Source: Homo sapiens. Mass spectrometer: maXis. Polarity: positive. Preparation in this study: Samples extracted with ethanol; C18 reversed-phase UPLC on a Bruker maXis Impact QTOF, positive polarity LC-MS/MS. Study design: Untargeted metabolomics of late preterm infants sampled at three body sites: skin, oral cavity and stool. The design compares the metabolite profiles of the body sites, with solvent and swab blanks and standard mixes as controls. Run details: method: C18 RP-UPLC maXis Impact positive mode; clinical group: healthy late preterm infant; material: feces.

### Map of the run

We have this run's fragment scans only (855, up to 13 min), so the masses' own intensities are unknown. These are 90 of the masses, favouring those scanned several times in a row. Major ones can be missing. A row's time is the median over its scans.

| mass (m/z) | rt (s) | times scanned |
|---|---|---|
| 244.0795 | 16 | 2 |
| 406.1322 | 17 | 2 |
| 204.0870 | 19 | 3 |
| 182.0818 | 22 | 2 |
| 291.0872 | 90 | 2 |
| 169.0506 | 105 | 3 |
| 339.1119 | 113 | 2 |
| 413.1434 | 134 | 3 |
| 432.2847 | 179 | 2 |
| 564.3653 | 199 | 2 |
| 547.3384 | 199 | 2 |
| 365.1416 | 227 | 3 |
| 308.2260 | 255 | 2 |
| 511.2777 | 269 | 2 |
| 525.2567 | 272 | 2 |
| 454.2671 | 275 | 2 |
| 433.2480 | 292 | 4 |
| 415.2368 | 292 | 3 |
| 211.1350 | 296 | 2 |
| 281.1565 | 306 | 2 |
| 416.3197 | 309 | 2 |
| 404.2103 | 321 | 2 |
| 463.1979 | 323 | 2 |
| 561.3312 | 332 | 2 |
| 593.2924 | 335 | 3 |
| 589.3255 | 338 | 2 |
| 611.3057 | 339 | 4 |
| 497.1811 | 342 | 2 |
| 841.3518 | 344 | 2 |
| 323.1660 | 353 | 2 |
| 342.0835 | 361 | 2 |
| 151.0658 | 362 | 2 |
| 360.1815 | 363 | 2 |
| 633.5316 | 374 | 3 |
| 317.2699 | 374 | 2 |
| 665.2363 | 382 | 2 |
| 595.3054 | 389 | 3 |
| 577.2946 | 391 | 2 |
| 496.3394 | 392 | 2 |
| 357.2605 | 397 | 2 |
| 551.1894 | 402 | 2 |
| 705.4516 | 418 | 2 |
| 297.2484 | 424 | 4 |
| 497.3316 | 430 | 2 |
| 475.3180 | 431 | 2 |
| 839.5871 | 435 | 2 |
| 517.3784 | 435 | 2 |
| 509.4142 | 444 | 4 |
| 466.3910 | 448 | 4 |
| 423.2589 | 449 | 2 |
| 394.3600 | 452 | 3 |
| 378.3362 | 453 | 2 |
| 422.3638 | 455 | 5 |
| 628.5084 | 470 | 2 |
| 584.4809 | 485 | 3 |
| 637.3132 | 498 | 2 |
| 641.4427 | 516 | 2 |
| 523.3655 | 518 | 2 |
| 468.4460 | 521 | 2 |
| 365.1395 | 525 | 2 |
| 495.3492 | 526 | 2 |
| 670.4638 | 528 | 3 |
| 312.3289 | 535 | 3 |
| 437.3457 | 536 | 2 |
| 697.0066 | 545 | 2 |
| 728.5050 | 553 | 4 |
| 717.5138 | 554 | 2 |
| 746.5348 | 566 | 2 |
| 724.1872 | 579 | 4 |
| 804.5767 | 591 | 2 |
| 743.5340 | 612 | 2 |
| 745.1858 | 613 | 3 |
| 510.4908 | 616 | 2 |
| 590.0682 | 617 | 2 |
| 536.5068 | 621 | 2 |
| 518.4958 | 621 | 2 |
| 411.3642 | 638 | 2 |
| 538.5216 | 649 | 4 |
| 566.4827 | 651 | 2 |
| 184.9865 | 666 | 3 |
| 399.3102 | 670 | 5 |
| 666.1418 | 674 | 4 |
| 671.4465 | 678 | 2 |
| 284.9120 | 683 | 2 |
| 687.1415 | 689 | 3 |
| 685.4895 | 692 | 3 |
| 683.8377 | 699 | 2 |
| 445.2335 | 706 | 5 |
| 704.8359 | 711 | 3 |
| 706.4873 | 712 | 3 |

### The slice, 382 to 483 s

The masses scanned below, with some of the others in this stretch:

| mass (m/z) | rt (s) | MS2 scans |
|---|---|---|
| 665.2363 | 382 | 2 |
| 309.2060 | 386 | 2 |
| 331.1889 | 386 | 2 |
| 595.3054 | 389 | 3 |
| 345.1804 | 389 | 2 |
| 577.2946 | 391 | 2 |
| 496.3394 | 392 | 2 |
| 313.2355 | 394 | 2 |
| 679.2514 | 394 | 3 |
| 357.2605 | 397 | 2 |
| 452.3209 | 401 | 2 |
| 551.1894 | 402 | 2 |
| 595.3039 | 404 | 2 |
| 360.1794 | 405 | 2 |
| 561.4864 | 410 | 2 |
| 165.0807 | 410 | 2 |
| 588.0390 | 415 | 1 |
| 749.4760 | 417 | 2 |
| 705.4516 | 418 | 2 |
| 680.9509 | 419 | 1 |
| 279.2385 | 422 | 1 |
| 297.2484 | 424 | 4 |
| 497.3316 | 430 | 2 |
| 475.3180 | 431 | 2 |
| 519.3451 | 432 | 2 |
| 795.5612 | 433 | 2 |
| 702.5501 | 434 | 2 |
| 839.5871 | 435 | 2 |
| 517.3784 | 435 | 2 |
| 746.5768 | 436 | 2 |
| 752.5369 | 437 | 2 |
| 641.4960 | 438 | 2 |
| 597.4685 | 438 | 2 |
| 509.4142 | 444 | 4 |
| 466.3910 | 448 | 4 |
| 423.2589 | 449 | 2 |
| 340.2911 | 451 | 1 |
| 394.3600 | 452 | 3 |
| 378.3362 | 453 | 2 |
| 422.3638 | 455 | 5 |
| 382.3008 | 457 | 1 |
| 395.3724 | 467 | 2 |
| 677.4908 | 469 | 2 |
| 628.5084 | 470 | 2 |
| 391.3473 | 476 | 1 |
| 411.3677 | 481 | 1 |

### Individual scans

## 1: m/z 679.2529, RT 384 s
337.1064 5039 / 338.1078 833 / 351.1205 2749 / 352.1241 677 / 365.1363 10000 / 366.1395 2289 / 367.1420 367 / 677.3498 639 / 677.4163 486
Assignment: Tentatively 2-(2-benzoyloxyethoxy)ethyl 4-methylbenzoate, Cc1ccc(C(=O)OCCOCCOC(=O)c2ccccc2)cc1 (C19H20O5, [2M+Na]+). This ion alone may not settle the call. (p = 0.56)

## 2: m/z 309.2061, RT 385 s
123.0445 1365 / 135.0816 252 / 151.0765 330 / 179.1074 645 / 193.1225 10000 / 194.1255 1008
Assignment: Assigned product ions: 193.1225 C12H17O2+, 179.1074 C11H15O2+, 123.0445 C7H7O2+. Likely formula C18H28O4 ([M+H]+, ion C18H29O4+). (p = 0.71)

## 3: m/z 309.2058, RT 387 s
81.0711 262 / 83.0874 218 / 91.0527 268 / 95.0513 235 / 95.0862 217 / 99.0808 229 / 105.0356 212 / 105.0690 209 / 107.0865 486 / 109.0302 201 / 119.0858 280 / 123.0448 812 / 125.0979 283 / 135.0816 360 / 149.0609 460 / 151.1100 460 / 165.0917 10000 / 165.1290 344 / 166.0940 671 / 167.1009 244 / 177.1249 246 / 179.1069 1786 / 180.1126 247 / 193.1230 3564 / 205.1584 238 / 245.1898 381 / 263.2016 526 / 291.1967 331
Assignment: Peaks explained: 193.1230 C12H17O2+, 179.1069 C11H15O2+, 165.0917 C10H13O2+. Likely formula C18H28O4 ([M+H]+, ion C18H29O4+). (p = 0.96)

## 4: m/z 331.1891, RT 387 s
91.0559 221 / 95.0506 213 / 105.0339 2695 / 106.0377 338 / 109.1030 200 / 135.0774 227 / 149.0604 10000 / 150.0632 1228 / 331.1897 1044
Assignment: Elutes with scan 2, and the two masses fit one molecule, C18H28O4, as [M+H]+ there and [M+Na]+ here. Peaks explained: 149.0604 C9H9O2+, 105.0339 C7H5O+. Tentatively 2-(2-heptoxyethoxy)ethyl benzoate, CCCCCCCOCCOCCOC(=O)c1ccccc1 (C18H28O4, [M+Na]+). (p = 0.58).
Candidates for C18H28O4 [M+Na]+, with the chance of each:
58% 2-(2-heptoxyethoxy)ethyl benzoate, CCCCCCCOCCOCCOC(=O)c1ccccc1
42% something else

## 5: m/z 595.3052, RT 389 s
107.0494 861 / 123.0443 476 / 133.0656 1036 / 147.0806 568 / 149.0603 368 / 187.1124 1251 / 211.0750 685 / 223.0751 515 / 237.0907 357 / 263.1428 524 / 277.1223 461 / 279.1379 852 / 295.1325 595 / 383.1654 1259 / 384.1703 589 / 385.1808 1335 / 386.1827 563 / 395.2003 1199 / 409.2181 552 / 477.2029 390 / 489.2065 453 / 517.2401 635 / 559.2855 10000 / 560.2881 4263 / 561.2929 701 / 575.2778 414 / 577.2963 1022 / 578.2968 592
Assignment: Precursor loses H2O to 577.2963, 2 H2O to 559.2855. Likely formula C38H42O6 ([M+H]+, ion C38H43O6+). A better scan would help confirm this. (p = 0.72)

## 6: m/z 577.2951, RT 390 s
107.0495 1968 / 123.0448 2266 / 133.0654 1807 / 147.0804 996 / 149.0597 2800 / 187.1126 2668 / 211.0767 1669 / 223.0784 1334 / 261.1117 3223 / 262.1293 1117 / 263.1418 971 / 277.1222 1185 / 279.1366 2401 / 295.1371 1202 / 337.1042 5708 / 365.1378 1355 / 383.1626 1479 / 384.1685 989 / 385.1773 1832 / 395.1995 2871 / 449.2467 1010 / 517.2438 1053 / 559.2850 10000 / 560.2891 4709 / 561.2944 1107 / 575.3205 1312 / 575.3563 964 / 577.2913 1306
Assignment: Comes out with scan 5, and together they fit one molecule, C38H42O6, as [M+H]+ there and [M+H-H2O]+ here. So this ion is probably C38H41O5+.

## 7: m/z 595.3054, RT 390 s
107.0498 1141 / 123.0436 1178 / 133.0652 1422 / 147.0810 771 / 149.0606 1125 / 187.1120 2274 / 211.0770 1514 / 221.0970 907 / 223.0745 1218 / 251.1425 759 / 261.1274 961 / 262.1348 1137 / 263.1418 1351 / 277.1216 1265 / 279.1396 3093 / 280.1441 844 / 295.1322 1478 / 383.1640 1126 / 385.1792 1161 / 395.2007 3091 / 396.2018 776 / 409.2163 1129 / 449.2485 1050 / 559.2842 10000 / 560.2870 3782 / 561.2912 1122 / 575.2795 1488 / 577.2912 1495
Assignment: Precursor loses 2 H2O to 559.2842, C6H10O4 to 449.2485. Peaks explained: 559.2842 C38H39O4+, 395.2007 C28H27O2+, 295.1322 C19H19O3+, 279.1396 C19H19O2+, 211.0770 C14H11O2+, 187.1120 C13H15O+. Likely formula C38H42O6 ([M+H]+, ion C38H43O6+). (p = 0.76)

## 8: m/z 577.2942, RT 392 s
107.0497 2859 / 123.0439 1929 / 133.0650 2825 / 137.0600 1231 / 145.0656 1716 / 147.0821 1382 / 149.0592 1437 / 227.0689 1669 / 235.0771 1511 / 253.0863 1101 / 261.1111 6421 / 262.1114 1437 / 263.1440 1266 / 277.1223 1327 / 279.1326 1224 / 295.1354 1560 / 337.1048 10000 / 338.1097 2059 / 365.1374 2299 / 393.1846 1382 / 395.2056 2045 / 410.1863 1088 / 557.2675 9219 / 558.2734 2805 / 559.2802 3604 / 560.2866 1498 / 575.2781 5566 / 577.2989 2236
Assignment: Elutes with scan 5, and the two masses fit one molecule, C38H42O6, as [M+H]+ there and [M+H-H2O]+ here. The ion is then C38H41O5+.

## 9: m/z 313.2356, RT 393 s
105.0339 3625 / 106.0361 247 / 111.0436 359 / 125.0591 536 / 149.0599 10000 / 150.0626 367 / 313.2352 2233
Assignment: Candidate ion formulas, none certain: C16H34NaO4+, score 0.09.

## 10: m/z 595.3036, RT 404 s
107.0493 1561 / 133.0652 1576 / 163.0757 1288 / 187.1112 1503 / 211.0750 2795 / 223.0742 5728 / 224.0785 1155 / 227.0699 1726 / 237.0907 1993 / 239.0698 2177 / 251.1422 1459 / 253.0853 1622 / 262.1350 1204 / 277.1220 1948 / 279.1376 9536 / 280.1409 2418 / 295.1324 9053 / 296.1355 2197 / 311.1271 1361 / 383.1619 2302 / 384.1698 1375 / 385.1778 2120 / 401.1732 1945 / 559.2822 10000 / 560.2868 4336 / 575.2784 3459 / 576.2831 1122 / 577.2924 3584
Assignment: Precursor loses H2O to 577.2924, 2 H2O to 559.2822. Candidate ion formulas, none certain: C33H43N2O8+, score 0.26.

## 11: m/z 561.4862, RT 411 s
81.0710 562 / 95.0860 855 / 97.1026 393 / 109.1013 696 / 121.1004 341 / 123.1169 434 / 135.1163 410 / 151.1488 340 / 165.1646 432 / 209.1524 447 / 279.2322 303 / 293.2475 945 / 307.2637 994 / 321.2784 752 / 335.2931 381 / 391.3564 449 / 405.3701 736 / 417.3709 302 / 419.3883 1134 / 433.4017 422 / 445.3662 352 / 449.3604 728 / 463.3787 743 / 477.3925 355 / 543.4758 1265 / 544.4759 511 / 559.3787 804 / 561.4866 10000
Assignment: Assigned product ions: 543.4758 C36H63O3+, 419.3883 C28H51O2+. Composition C36H65O4+; not identified further. (p = 1.00)

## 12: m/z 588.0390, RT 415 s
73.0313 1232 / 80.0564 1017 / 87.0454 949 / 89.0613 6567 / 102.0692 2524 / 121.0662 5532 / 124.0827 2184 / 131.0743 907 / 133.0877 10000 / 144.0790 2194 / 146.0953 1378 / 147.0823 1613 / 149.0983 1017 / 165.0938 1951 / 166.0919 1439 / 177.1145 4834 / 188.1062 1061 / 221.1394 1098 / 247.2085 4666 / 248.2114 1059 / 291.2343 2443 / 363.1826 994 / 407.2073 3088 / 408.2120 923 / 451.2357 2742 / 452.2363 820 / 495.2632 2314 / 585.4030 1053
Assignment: Fragments with one fitting formula: 89.0613 C4H9O2+, 87.0454 C4H7O2+. Commonly read as 89.0613 (polyethylene glycol unit), though other structures fit.

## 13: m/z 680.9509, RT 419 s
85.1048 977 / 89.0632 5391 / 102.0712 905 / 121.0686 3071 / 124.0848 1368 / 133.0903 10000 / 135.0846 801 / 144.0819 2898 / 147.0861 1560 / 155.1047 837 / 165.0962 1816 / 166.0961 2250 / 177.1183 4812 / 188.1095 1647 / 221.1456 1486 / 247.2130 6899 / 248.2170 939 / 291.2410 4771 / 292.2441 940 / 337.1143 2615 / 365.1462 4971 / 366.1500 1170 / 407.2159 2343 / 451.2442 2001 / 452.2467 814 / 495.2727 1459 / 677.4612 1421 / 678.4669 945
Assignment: Fragments with one fitting formula: 144.0819 C10H10N+.

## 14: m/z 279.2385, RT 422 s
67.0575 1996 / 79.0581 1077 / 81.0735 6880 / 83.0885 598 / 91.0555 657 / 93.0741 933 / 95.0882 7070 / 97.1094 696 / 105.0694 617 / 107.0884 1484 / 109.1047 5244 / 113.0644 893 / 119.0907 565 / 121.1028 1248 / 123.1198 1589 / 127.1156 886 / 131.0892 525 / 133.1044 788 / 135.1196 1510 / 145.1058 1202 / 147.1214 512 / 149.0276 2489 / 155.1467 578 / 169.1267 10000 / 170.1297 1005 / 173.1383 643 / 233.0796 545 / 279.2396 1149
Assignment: Not annotated.

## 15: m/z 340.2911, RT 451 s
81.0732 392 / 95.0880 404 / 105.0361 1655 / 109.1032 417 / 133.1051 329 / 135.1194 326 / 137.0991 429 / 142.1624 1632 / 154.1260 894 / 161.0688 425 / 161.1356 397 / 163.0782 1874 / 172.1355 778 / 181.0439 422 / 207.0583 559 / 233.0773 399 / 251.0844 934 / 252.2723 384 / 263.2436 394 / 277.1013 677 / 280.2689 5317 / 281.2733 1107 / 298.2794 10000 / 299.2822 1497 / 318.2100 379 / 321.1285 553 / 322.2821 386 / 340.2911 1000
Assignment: Precursor loses C2H2O to 298.2794, C2H4O2 to 280.2689.

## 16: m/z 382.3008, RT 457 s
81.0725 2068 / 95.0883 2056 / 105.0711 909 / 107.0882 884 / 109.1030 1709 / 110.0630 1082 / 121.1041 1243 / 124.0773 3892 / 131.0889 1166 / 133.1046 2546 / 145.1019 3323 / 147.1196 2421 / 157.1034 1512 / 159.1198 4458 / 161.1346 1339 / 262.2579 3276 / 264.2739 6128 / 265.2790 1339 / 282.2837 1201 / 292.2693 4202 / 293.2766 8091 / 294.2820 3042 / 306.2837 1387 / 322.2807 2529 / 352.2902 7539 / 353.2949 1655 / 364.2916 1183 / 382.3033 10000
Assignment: Precursor loses H2O to 364.2916, CH2O to 352.2902, C2H4O2 to 322.2807. Fragments with one fitting formula: 109.1030 C8H13+, 105.0711 C8H9+.

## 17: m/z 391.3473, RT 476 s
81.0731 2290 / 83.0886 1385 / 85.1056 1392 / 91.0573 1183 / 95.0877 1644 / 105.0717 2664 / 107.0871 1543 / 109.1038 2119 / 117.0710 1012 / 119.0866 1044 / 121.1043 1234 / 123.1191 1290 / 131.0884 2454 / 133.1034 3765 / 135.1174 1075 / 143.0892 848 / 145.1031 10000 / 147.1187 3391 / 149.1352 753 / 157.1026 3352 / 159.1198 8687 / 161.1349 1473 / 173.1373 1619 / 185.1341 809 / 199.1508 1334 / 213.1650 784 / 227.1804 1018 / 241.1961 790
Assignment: Fragments with one fitting formula: 157.1026 C12H13+, 147.1187 C11H15+, 145.1031 C11H13+, 123.1191 C9H15+, 107.0871 C8H11+.

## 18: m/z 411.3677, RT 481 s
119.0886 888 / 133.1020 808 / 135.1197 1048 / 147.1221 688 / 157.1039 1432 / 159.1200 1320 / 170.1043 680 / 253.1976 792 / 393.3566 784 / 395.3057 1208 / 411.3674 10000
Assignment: Precursor loses H2O to 393.3566. Ion formula probably C29H47O+. A better scan would help confirm this.

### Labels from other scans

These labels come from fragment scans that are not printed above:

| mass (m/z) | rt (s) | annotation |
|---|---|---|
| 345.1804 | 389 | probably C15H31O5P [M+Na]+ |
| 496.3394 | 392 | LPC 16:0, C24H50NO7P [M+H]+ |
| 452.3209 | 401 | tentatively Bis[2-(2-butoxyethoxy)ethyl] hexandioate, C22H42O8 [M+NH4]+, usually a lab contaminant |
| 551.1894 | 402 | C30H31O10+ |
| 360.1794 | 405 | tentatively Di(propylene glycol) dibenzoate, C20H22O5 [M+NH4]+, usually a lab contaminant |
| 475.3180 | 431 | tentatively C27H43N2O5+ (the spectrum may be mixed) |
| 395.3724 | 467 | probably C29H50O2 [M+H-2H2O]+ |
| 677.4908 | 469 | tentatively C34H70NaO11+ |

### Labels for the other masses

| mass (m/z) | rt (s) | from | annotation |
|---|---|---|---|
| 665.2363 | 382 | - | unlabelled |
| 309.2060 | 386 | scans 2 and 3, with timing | probably [M+H]+ of the molecule that gives 331.1889 (tentatively 2-(2-heptoxyethoxy)ethyl benzoate), usually a lab contaminant |
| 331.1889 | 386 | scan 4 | tentatively 2-(2-heptoxyethoxy)ethyl benzoate, C18H28O4 [M+Na]+, usually a lab contaminant |
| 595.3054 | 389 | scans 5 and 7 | probably C38H42O6 [M+H]+ |
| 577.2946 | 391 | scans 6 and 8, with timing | probably [M+H-H2O]+ of the molecule that gives 595.3054 (C38H42O6) |
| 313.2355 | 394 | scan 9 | unlabelled |
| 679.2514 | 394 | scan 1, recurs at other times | tentatively 2-(2-benzoyloxyethoxy)ethyl 4-methylbenzoate, C19H20O5 [2M+Na]+, usually a lab contaminant (perhaps background, or a peak's tail) |
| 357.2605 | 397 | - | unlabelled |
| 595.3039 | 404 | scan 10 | unlabelled |
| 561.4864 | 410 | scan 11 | C36H65O4+ |
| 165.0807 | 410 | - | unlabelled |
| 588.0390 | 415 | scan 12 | unlabelled |
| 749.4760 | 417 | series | probably an ethoxylated polymer, one of a series 44.026 Da apart in neutral mass |
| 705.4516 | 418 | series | probably an ethoxylated polymer, one of a series 44.026 Da apart in neutral mass |
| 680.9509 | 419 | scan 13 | unlabelled |
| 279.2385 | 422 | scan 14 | unlabelled |
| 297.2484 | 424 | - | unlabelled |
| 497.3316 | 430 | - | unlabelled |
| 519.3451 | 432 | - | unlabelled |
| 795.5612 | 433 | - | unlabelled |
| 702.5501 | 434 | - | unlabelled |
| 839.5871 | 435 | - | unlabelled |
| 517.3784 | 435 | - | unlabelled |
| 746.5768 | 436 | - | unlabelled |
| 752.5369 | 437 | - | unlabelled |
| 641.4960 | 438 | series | probably an ethoxylated polymer, one of a series 44.026 Da apart in neutral mass |
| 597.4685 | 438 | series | probably an ethoxylated polymer, one of a series 44.026 Da apart in neutral mass |
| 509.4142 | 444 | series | probably an ethoxylated polymer, one of a series 44.026 Da apart in neutral mass |
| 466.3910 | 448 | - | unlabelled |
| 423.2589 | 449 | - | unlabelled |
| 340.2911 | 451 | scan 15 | unlabelled |
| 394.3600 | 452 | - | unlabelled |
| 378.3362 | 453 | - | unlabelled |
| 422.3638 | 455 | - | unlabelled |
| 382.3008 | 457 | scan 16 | unlabelled |
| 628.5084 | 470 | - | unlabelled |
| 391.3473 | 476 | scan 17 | unlabelled |
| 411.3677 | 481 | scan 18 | tentatively C29H47O+ |

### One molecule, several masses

- At 386 s, 2 masses probably come from one molecule, tentatively 2-(2-heptoxyethoxy)ethyl benzoate (C18H28O4), usually a lab contaminant: 331.1889 [M+Na]+ and 309.2060 [M+H]+.
- At 389 s, 2 masses probably come from one molecule, C38H42O6: 595.3054 [M+H]+ and 577.2946 [M+H-H2O]+.